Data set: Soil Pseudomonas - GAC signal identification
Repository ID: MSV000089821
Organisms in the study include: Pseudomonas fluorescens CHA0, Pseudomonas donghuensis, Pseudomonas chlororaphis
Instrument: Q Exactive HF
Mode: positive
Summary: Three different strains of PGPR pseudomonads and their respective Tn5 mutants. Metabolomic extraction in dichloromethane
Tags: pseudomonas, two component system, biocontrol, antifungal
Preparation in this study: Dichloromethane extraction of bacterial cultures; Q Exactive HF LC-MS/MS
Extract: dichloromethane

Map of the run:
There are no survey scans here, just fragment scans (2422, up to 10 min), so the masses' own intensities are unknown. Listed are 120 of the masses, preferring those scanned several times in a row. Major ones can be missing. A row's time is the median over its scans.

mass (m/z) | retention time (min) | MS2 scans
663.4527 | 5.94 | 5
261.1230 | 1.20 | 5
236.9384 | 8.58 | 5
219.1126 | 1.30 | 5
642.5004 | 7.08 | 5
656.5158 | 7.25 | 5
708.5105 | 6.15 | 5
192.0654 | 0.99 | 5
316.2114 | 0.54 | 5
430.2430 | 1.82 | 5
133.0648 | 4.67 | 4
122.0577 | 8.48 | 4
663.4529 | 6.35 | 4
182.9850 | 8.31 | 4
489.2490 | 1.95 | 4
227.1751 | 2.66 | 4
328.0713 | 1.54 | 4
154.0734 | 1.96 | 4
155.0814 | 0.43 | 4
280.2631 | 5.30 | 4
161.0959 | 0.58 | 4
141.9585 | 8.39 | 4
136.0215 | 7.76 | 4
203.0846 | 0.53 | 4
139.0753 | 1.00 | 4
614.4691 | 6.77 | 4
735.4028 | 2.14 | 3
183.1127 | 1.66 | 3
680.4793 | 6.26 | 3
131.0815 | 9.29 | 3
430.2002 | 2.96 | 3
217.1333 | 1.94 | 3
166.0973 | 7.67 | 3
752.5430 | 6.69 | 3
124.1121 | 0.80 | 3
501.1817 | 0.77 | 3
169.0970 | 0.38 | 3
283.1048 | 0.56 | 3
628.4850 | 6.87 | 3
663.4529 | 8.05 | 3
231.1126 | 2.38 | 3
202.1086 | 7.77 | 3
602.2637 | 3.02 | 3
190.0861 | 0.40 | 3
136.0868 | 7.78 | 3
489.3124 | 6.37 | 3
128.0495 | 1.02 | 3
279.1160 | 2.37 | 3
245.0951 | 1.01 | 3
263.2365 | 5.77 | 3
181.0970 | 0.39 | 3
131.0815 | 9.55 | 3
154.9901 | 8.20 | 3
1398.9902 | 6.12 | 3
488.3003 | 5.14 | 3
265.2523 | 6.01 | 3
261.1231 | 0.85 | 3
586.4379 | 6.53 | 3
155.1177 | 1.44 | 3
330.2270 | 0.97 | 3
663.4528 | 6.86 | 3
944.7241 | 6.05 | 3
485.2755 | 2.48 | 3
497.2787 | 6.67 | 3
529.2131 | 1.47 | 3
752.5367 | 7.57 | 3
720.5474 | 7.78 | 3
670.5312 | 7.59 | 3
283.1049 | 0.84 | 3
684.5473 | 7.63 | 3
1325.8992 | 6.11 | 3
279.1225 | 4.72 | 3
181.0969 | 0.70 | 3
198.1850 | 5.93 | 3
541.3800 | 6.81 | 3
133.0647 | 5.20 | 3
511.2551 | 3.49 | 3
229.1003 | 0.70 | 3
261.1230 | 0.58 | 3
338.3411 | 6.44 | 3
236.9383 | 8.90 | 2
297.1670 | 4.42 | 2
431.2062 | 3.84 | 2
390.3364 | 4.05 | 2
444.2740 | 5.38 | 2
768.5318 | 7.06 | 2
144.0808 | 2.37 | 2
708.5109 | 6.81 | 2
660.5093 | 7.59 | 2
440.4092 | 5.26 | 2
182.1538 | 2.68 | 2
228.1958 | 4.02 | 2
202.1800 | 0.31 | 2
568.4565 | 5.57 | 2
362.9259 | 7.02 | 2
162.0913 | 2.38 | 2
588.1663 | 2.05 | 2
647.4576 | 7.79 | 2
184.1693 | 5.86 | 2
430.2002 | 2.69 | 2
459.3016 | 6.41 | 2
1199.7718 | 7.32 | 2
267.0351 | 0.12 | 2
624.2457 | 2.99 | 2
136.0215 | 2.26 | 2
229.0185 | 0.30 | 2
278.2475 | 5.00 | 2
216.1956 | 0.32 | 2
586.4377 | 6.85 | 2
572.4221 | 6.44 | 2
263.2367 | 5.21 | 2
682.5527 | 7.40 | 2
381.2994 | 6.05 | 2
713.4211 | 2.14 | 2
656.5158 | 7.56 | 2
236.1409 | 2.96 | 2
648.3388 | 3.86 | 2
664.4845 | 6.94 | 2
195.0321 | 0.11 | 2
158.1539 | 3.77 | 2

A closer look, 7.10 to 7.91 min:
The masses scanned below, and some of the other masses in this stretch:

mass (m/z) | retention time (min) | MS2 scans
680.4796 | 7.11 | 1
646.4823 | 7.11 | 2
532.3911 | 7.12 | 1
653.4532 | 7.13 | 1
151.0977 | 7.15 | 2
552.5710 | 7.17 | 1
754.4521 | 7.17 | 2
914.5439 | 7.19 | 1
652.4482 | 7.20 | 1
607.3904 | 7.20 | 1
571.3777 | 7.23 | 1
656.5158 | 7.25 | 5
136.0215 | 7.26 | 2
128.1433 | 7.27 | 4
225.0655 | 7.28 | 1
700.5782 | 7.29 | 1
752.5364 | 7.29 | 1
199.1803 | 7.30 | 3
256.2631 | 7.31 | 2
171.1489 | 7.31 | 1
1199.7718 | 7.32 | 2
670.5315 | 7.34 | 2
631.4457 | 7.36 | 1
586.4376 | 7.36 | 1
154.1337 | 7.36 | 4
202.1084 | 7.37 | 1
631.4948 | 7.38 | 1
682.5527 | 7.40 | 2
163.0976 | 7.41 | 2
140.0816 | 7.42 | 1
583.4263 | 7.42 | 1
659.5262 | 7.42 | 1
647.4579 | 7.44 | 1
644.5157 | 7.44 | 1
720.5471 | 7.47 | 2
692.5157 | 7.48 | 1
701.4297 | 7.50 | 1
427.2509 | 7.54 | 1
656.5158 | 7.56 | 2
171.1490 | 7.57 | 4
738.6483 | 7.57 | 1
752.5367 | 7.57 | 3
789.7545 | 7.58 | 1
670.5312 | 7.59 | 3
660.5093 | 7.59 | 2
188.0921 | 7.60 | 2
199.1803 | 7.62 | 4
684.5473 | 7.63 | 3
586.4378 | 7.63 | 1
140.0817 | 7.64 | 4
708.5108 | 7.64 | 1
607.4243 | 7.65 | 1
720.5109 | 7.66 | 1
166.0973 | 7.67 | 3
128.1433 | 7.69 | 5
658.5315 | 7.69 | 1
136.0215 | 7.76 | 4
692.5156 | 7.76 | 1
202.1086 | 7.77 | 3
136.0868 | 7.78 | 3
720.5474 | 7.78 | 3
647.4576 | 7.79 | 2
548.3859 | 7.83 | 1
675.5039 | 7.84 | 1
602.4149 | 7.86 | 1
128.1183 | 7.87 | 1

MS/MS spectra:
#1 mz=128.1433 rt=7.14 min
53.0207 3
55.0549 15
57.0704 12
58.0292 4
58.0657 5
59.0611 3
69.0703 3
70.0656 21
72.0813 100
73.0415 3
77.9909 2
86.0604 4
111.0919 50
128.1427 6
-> C8H18N+; most likely C8H17N as [M+H]+. No structure assigned. Confidence 0.93. Class: Organonitrogen compounds.
Fragment ions: 55.0549 = C4H7+ (loss of C4H11N); 57.0704 = C4H9+ (loss of C4H9N); 58.0657 = C3H8N+ (loss of C5H10); 70.0656 = C4H8N+ (loss of C4H10); 72.0813 = C4H10N+ (loss of C4H8); 128.1427 = precursor

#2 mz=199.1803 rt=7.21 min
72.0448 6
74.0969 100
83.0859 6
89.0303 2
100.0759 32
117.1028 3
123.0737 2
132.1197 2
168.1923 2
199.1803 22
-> C11H23N2O+; most likely C11H22N2O as [M+H]+. No structure assigned. Confidence 0.96.
Chance of each structure for C11H22N2O [M+H]+: 3-cyclohexyl-1,1-diethylurea, CCN(CC)C(=O)NC1CCCCC1, p=0.20; something else, p=0.80
Fragment ions: 72.0448 = C3H6NO+; 74.0969 = C4H12N+; 83.0859 = C6H11+; 100.0759 = C5H10NO+ (loss of C6H13N); 199.1803 = precursor

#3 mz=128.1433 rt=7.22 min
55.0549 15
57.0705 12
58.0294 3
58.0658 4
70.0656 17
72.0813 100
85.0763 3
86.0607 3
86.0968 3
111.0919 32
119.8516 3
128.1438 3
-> C8H18N+; most likely C8H17N as [M+H]+. No structure assigned. Confidence 0.93. Class: Organonitrogen compounds.
Fragment ions: 55.0549 = C4H7+ (loss of C4H11N); 57.0705 = C4H9+ (loss of C4H9N); 70.0656 = C4H8N+ (loss of C4H10); 72.0813 = C4H10N+ (loss of C4H8); 128.1438 = precursor

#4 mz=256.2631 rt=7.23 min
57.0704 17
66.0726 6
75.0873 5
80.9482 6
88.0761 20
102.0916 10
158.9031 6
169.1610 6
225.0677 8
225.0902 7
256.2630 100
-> C16H34NO+; most likely C16H33NO as [M+H]+. No structure assigned. Confidence 0.93.
Chance of each structure for C16H33NO [M+H]+: 4-Dodecylmorpholine, CCCCCCCCCCCCN1CCOCC1, p=0.44; something else, p=0.56
Fragment ions: 57.0704 = C4H9+; 88.0761 = C4H10NO+; 102.0916 = C5H12NO+; 256.2630 = precursor

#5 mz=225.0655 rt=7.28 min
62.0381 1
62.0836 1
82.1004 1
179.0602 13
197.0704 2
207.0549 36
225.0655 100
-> Likely phenazine-1-carboxylic acid, O=C(O)c1cccc2nc3ccccc3nc12 (C13H8N2O2, [M+H]+). Confidence 0.90. Class: Diazanaphthalenes.
Chance of each structure for C13H8N2O2 [M+H]+: phenazine-1-carboxylic acid, O=C(O)c1cccc2nc3ccccc3nc12, p=0.90; something else, p=0.10
Fragment ions: 179.0602 = C12H7N2+ (loss of CH2O2); 197.0704 = C12H9N2O+ (loss of CO); 207.0549 = C13H7N2O+ (loss of H2O); 225.0655 = precursor

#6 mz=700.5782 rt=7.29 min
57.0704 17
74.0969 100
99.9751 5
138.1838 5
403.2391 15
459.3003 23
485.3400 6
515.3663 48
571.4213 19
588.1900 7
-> By mass alone: 74.0969 C4H12N+, 57.0704 C4H9+. Formula candidates: C44H79NO3P+ 0.16. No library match.

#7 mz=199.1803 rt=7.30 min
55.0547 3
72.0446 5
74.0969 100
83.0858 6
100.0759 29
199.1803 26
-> C11H23N2O+; most likely C11H22N2O as [M+H]+. No structure assigned. Confidence 0.96.
Chance of each structure for C11H22N2O [M+H]+: 3-cyclohexyl-1,1-diethylurea, CCN(CC)C(=O)NC1CCCCC1, p=0.20; something else, p=0.80
Fragment ions: 72.0446 = C3H6NO+; 74.0969 = C4H12N+; 83.0858 = C6H11+; 100.0759 = C5H10NO+ (loss of C6H13N); 199.1803 = precursor

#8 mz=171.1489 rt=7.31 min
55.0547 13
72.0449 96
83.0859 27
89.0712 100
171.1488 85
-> C9H19N2O+; most likely C9H18N2O as [M+H]+. No structure assigned. Confidence 0.91.
Chance of each structure for C9H18N2O [M+H]+: 3-Cyclohexyl-1,1-dimethylurea, CN(C)C(=O)NC1CCCCC1, p=0.28; something else, p=0.72
Fragment ions: 55.0547 = C4H7+; 72.0449 = C3H6NO+ (loss of C6H13N); 83.0859 = C6H11+ (loss of C3H8N2O); 89.0712 = C3H9N2O+ (loss of C6H10); 171.1488 = precursor

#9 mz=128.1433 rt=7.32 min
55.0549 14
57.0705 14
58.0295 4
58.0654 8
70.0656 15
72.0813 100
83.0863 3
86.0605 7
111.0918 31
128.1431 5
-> C8H18N+; most likely C8H17N as [M+H]+. No structure assigned. Confidence 0.93.
Fragment ions: 55.0549 = C4H7+ (loss of C4H11N); 57.0705 = C4H9+ (loss of C4H9N); 58.0654 = C3H8N+ (loss of C5H10); 70.0656 = C4H8N+ (loss of C4H10); 72.0813 = C4H10N+ (loss of C4H8); 128.1431 = precursor

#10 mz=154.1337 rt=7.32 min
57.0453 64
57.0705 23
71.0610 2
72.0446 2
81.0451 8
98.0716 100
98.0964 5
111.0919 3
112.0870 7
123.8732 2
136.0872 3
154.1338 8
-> C8H16N3+; most likely C8H15N3 as [M+H]+. No structure assigned. Confidence 0.95.
Fragment ions: 57.0453 = C2H5N2+ (loss of C6H11N); 57.0705 = C4H9+ (loss of C4H7N3); 81.0451 = C4H5N2+ (loss of C4H11N); 98.0716 = C4H8N3+ (loss of C4H8); 98.0964 = C6H12N+ (loss of C2H4N2); 112.0870 = C5H10N3+ (loss of C3H6); 154.1338 = precursor

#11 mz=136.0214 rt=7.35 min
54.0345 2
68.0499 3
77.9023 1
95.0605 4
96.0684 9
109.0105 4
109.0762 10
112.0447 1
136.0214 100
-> Tentative composition C7H6NS+.

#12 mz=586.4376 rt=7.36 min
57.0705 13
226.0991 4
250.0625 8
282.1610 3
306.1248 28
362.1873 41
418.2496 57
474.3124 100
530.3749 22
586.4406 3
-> C36H61NO3P+; most likely C36H60NO3P as [M+H]+. No structure assigned. Confidence 0.82.
Chance of each structure for C36H60NO3P [M+H]+: CCCCN(CCCC)P(=O)(Oc1ccc(C(C)(C)C)cc1C(C)(C)C)Oc1ccc(C(C)(C)C)cc1C(C)(C)C (in silico), p=0.11; CC(C)(C)c1cc(C(C)(C)C)c(OP(N)(=O)Oc2c(C(C)(C)C)cc(C(C)(C)C)cc2C(C)(C)C)c(C(C)(C)C)c1 (in silico), p=0.03; something else, p=0.86
Fragment ions: 57.0705 = C4H9+; 250.0625 = C12H13NO3P+; 306.1248 = C16H21NO3P+; 474.3124 = C28H45NO3P+; 530.3749 = C32H53NO3P+ (loss of C4H8); 586.4406 = precursor

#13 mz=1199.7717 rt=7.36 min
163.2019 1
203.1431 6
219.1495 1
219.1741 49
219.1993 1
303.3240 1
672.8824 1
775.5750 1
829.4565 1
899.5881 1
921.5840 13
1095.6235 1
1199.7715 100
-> C73H108O12, seen as [M+Na]+; assigned to Antioxidant 1010, CC(C)(C)c1cc(CCC(=O)OCC(COC(=O)CCc2cc(C(C)(C)C)c(O)c(C(C)(C)C)c2)(COC(=O)CCc2cc(C(C)(C)C)c(O)c(C(C)(C)C)c2)COC(=O)CCc2cc(C(C)(C)C)c(O)c(C(C)(C)C)c2)cc(C(C)(C)C)c1O. Confidence 0.92.
Chance of each structure for C73H108O12 [M+Na]+: Antioxidant 1010, CC(C)(C)c1cc(CCC(=O)OCC(COC(=O)CCc2cc(C(C)(C)C)c(O)c(C(C)(C)C)c2)(COC(=O)CCc2cc(C(C)(C)C)c(O)c(C(C)(C)C)c2)COC(=O)CCc2cc(C(C)(C)C)c(O)c(C(C)(C)C)c2)cc(C(C)(C)C)c1O, p=0.92; something else, p=0.08
Fragment ions: 203.1431 = C14H19O+; 219.1741 = C15H23O+ from *Cc1cc(C(C)(C)C)c(O)c(C(C)(C)C)c1; 921.5840 = C56H82NaO9+; 1199.7715 = precursor

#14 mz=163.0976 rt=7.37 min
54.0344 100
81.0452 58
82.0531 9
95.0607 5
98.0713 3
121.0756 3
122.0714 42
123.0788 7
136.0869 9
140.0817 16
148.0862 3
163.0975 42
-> Ion formula C8H11N4+; adduct and structure open. Confidence 1.00.
Fragment ions: 54.0344 = C3H4N+; 81.0452 = C4H5N2+ (loss of C4H6N2); 95.0607 = C5H7N2+ (loss of C3H4N2); 122.0714 = C6H8N3+ (loss of C2H3N); 136.0869 = C7H10N3+ (loss of HCN); 163.0975 = precursor

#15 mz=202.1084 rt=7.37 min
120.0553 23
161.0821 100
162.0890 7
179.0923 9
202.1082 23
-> Ion formula C10H12N5+; adduct and structure open. Confidence 1.00.
Fragment ions: 120.0553 = C6H6N3+ (loss of C4H6N2); 161.0821 = C8H9N4+ (loss of C2H3N); 202.1082 = precursor

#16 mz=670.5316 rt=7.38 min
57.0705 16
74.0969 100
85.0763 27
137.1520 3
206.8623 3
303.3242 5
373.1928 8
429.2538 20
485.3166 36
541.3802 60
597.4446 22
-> By mass alone: 85.0763 C4H9N2+, 74.0969 C4H12N+. Formula: undetermined. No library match.

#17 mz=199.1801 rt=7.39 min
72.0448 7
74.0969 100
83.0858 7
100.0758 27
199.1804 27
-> C11H23N2O+; most likely C11H22N2O as [M+H]+. No structure assigned. Confidence 0.96.
Chance of each structure for C11H22N2O [M+H]+: 3-cyclohexyl-1,1-diethylurea, CCN(CC)C(=O)NC1CCCCC1, p=0.20; something else, p=0.80
Fragment ions: 72.0448 = C3H6NO+; 74.0969 = C4H12N+; 83.0858 = C6H11+; 100.0758 = C5H10NO+ (loss of C6H13N); 199.1804 = precursor

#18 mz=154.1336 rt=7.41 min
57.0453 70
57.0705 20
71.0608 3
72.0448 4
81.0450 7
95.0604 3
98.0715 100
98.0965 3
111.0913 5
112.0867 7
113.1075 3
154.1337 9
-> C8H16N3+; most likely C8H15N3 as [M+H]+. No structure assigned. Confidence 0.95.
Fragment ions: 57.0453 = C2H5N2+ (loss of C6H11N); 57.0705 = C4H9+ (loss of C4H7N3); 81.0450 = C4H5N2+ (loss of C4H11N); 98.0715 = C4H8N3+ (loss of C4H8); 111.0913 = C6H11N2+ (loss of C2H5N); 112.0867 = C5H10N3+ (loss of C3H6); 154.1337 = precursor

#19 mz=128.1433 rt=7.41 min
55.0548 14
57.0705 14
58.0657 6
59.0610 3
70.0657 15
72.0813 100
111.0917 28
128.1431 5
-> C8H18N+; most likely C8H17N as [M+H]+. No structure assigned. Confidence 0.93. Class: Organonitrogen compounds.
Fragment ions: 55.0548 = C4H7+ (loss of C4H11N); 57.0705 = C4H9+ (loss of C4H9N); 58.0657 = C3H8N+ (loss of C5H10); 70.0657 = C4H8N+ (loss of C4H10); 72.0813 = C4H10N+ (loss of C4H8); 128.1431 = precursor

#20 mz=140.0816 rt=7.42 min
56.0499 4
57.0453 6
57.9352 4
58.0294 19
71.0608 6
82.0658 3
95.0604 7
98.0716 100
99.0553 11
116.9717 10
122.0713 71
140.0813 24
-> Ion formula C6H10N3O+; adduct and structure open. Confidence 0.99.
Fragment ions: 56.0499 = C3H6N+ (loss of C3H4N2O); 57.0453 = C2H5N2+ (loss of C4H5NO); 58.0294 = C2H4NO+ (loss of C4H6N2); 71.0608 = C3H7N2+ (loss of C3H3NO); 95.0604 = C5H7N2+ (loss of CH3NO); 98.0716 = C4H8N3+ (loss of C2H2O); 99.0553 = C4H7N2O+ (loss of C2H3N); 122.0713 = C6H8N3+ (loss of H2O); 140.0813 = precursor

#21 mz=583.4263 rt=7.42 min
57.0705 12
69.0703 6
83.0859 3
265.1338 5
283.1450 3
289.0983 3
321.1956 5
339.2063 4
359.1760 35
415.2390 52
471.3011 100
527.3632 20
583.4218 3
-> C37H60O3P+; most likely C37H59O3P as [M+H]+. No structure assigned.

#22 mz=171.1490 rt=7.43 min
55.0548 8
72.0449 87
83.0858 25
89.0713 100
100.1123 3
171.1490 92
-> C9H19N2O+; most likely C9H18N2O as [M+H]+. No structure assigned. Confidence 0.91.
Chance of each structure for C9H18N2O [M+H]+: 3-Cyclohexyl-1,1-dimethylurea, CN(C)C(=O)NC1CCCCC1, p=0.28; something else, p=0.72
Fragment ions: 55.0548 = C4H7+; 72.0449 = C3H6NO+ (loss of C6H13N); 83.0858 = C6H11+ (loss of C3H8N2O); 89.0713 = C3H9N2O+ (loss of C6H10); 171.1490 = precursor

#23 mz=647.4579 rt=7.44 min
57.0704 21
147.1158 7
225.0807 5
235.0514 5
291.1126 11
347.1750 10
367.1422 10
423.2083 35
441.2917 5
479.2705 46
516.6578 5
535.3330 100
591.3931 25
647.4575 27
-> Likely Irgafos 168, CC(C)(C)c1ccc(OP(Oc2ccc(C(C)(C)C)cc2C(C)(C)C)Oc2ccc(C(C)(C)C)cc2C(C)(C)C)c(C(C)(C)C)c1 (C42H63O3P, [M+H]+). Confidence 0.77.
Chance of each structure for C42H63O3P [M+H]+: Irgafos 168, CC(C)(C)c1ccc(OP(Oc2ccc(C(C)(C)C)cc2C(C)(C)C)Oc2ccc(C(C)(C)C)cc2C(C)(C)C)c(C(C)(C)C)c1, p=0.77; something else, p=0.23
Fragment ions: 57.0704 = C4H9+ from *C(C)(C)C; 235.0514 = C12H12O3P+; 423.2083 = C26H32O3P+; 479.2705 = C30H40O3P+; 535.3330 = C34H48O3P+; 647.4575 = precursor

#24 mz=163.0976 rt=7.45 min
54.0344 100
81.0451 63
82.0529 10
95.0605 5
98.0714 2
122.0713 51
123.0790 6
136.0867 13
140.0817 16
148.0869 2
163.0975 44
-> Ion formula C8H11N4+; adduct and structure open. Confidence 1.00.
Fragment ions: 54.0344 = C3H4N+; 81.0451 = C4H5N2+ (loss of C4H6N2); 95.0605 = C5H7N2+ (loss of C3H4N2); 122.0713 = C6H8N3+ (loss of C2H3N); 136.0867 = C7H10N3+ (loss of HCN); 163.0975 = precursor

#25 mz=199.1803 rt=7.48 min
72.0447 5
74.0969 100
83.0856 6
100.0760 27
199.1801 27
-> C11H23N2O+; most likely C11H22N2O as [M+H]+. No structure assigned. Confidence 0.96.
Chance of each structure for C11H22N2O [M+H]+: 3-cyclohexyl-1,1-diethylurea, CCN(CC)C(=O)NC1CCCCC1, p=0.20; something else, p=0.80
Fragment ions: 72.0447 = C3H6NO+; 74.0969 = C4H12N+; 83.0856 = C6H11+; 100.0760 = C5H10NO+ (loss of C6H13N); 199.1801 = precursor

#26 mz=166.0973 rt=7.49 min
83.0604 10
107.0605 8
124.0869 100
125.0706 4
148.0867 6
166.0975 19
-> C8H12N3O+; most likely C8H11N3O as [M+H]+. No structure assigned. Confidence 0.94.
Chance of each structure for C8H11N3O [M+H]+: N-(4,6-dimethylpyrimidin-2-yl)acetamide, CC(=O)Nc1nc(C)cc(C)n1, p=0.06; 1-(4,6-dimethyl-1,3,5-triazin-2-yl)propan-2-one, CC(=O)Cc1nc(C)nc(C)n1, p=0.05; CC(=O)Nc1cnc(C)nc1C (in silico), p=0.03; N-(2,5-dimethylpyrimidin-4-yl)acetamide, CC(=O)Nc1nc(C)ncc1C (in silico), p=0.03; something else, p=0.83
Fragment ions: 83.0604 = C4H7N2+ (loss of C4H5NO); 107.0605 = C6H7N2+ (loss of C2H5NO); 124.0869 = C6H10N3+ (loss of C2H2O); 125.0706 = C6H9N2O+ (loss of C2H3N); 148.0867 = C8H10N3+ (loss of H2O); 166.0975 = precursor

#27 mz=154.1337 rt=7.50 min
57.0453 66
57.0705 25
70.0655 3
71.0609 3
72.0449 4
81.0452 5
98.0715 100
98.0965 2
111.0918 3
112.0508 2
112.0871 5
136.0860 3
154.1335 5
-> C8H16N3+; most likely C8H15N3 as [M+H]+. No structure assigned. Confidence 0.95.
Fragment ions: 57.0453 = C2H5N2+ (loss of C6H11N); 57.0705 = C4H9+ (loss of C4H7N3); 81.0452 = C4H5N2+ (loss of C4H11N); 98.0715 = C4H8N3+ (loss of C4H8); 112.0871 = C5H10N3+ (loss of C3H6); 154.1335 = precursor

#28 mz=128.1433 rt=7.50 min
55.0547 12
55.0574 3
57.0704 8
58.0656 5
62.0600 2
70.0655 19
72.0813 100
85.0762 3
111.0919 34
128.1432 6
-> C8H18N+; most likely C8H17N as [M+H]+. No structure assigned. Confidence 0.93.
Fragment ions: 55.0547 = C4H7+ (loss of C4H11N); 57.0704 = C4H9+ (loss of C4H9N); 58.0656 = C3H8N+ (loss of C5H10); 70.0655 = C4H8N+ (loss of C4H10); 72.0813 = C4H10N+ (loss of C4H8); 128.1432 = precursor

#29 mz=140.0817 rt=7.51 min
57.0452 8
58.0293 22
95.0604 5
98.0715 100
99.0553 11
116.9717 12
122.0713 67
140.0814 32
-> Ion formula C6H10N3O+; adduct and structure open. Confidence 1.00.
Fragment ions: 57.0452 = C2H5N2+ (loss of C4H5NO); 58.0293 = C2H4NO+ (loss of C4H6N2); 95.0604 = C5H7N2+ (loss of CH3NO); 98.0715 = C4H8N3+ (loss of C2H2O); 99.0553 = C4H7N2O+ (loss of C2H3N); 122.0713 = C6H8N3+ (loss of H2O); 140.0814 = precursor

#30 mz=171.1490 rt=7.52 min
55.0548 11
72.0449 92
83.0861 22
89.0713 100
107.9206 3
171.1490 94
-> C9H19N2O+; most likely C9H18N2O as [M+H]+. No structure assigned. Confidence 0.91.
Chance of each structure for C9H18N2O [M+H]+: 3-Cyclohexyl-1,1-dimethylurea, CN(C)C(=O)NC1CCCCC1, p=0.28; something else, p=0.72
Fragment ions: 55.0548 = C4H7+; 72.0449 = C3H6NO+ (loss of C6H13N); 83.0861 = C6H11+ (loss of C3H8N2O); 89.0713 = C3H9N2O+ (loss of C6H10); 171.1490 = precursor

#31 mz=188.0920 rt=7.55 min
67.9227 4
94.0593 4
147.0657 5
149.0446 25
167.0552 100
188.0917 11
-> Reads as siloxane background ion. Confidence 0.95.

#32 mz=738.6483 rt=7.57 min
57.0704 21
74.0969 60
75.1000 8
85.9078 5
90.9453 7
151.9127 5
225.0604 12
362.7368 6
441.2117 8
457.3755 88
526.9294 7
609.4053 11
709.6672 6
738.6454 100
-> By mass alone: 74.0969 C4H12N+, 57.0704 C4H9+. Formula: undetermined. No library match.

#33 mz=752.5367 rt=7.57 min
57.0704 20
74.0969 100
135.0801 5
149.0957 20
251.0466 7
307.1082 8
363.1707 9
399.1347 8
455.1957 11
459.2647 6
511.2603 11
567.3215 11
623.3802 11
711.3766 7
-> By mass alone: 74.0969 C4H12N+, 57.0704 C4H9+. Formula: undetermined. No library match.

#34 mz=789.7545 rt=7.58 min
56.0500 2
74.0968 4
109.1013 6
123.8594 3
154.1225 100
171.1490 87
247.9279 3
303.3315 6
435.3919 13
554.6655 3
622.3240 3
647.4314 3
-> By mass alone: 171.1490 C9H19N2O+, 154.1225 C9H16NO+, 109.1013 C8H13+. Formula: undetermined. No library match.

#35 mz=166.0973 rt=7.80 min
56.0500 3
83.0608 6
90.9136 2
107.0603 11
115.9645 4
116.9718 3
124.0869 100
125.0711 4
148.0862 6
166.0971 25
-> C8H12N3O+; most likely C8H11N3O as [M+H]+. No structure assigned. Confidence 0.92.
Fragment ions: 83.0608 = C4H7N2+ (loss of C4H5NO); 107.0603 = C6H7N2+ (loss of C2H5NO); 124.0869 = C6H10N3+ (loss of C2H2O); 148.0862 = C8H10N3+ (loss of H2O); 166.0971 = precursor

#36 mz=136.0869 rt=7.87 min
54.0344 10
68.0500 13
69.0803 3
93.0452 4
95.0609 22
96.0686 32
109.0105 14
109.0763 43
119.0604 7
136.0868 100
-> Ion formula C7H10N3+; adduct and structure open. Confidence 1.00.
Fragment ions: 54.0344 = C3H4N+ (loss of C4H6N2); 68.0500 = C4H6N+ (loss of C3H4N2); 93.0452 = C5H5N2+ (loss of C2H5N); 95.0609 = C5H7N2+ (loss of C2H3N); 109.0763 = C6H9N2+ (loss of HCN); 119.0604 = C7H7N2+ (loss of NH3); 136.0868 = precursor

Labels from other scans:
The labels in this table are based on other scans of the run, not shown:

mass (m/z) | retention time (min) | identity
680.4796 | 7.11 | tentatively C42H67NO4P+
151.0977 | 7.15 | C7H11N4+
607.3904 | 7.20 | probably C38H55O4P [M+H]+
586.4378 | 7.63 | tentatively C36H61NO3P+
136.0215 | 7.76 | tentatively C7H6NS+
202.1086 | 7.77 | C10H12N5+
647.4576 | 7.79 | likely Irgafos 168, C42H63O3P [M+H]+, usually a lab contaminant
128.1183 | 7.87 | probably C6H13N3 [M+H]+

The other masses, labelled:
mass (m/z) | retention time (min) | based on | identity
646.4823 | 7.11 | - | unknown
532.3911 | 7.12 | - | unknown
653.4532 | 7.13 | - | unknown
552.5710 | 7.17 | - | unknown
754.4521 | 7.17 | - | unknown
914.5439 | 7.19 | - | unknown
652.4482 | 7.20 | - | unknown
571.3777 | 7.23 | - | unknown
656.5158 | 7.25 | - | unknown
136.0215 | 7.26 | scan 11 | tentatively C7H6NS+
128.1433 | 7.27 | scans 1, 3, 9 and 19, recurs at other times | probably C8H17N [M+H]+ (perhaps background, or a peak's tail)
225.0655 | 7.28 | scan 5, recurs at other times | likely phenazine-1-carboxylic acid, C13H8N2O2 [M+H]+ (perhaps background, or a peak's tail)
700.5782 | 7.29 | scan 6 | unknown
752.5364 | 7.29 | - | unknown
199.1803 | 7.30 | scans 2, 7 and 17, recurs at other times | probably C11H22N2O [M+H]+ (perhaps background, or a peak's tail)
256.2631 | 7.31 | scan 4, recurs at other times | probably C16H33NO [M+H]+ (perhaps background, or a peak's tail)
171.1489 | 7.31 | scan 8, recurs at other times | probably C9H18N2O [M+H]+ (perhaps background, or a peak's tail)
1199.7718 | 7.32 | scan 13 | Antioxidant 1010, C73H108O12 [M+Na]+, usually a lab contaminant
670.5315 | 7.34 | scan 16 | unknown
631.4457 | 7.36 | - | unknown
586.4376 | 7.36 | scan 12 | probably C36H60NO3P [M+H]+
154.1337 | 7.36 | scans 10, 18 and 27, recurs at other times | probably C8H15N3 [M+H]+ (perhaps background, or a peak's tail)
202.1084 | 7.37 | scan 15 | C10H12N5+
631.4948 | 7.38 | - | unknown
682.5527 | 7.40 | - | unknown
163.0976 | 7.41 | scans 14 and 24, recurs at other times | C8H11N4+ (perhaps background, or a peak's tail)
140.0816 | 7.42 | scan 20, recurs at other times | C6H10N3O+ (perhaps background, or a peak's tail)
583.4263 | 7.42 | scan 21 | probably C37H59O3P [M+H]+
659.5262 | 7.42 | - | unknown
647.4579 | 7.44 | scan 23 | likely Irgafos 168, C42H63O3P [M+H]+, usually a lab contaminant
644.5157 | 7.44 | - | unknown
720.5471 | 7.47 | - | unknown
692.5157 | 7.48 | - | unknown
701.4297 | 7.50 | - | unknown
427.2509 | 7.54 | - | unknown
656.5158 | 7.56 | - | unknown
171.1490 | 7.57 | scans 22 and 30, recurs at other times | probably C9H18N2O [M+H]+ (perhaps background, or a peak's tail)
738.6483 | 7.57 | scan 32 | unknown
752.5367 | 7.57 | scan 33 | unknown
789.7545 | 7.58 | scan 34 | unknown
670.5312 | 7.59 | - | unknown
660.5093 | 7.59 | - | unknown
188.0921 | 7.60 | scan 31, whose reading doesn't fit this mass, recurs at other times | unknown (perhaps background, or a peak's tail)
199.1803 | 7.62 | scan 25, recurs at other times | probably C11H22N2O [M+H]+ (perhaps background, or a peak's tail)
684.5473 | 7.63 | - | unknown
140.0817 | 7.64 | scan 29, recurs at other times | C6H10N3O+ (perhaps background, or a peak's tail)
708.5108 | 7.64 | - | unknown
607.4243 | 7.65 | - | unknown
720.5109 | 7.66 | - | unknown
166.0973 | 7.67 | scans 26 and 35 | probably C8H11N3O [M+H]+
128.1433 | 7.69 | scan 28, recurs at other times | probably C8H17N [M+H]+ (perhaps background, or a peak's tail)
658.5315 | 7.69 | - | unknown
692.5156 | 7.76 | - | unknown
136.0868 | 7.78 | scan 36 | C7H10N3+
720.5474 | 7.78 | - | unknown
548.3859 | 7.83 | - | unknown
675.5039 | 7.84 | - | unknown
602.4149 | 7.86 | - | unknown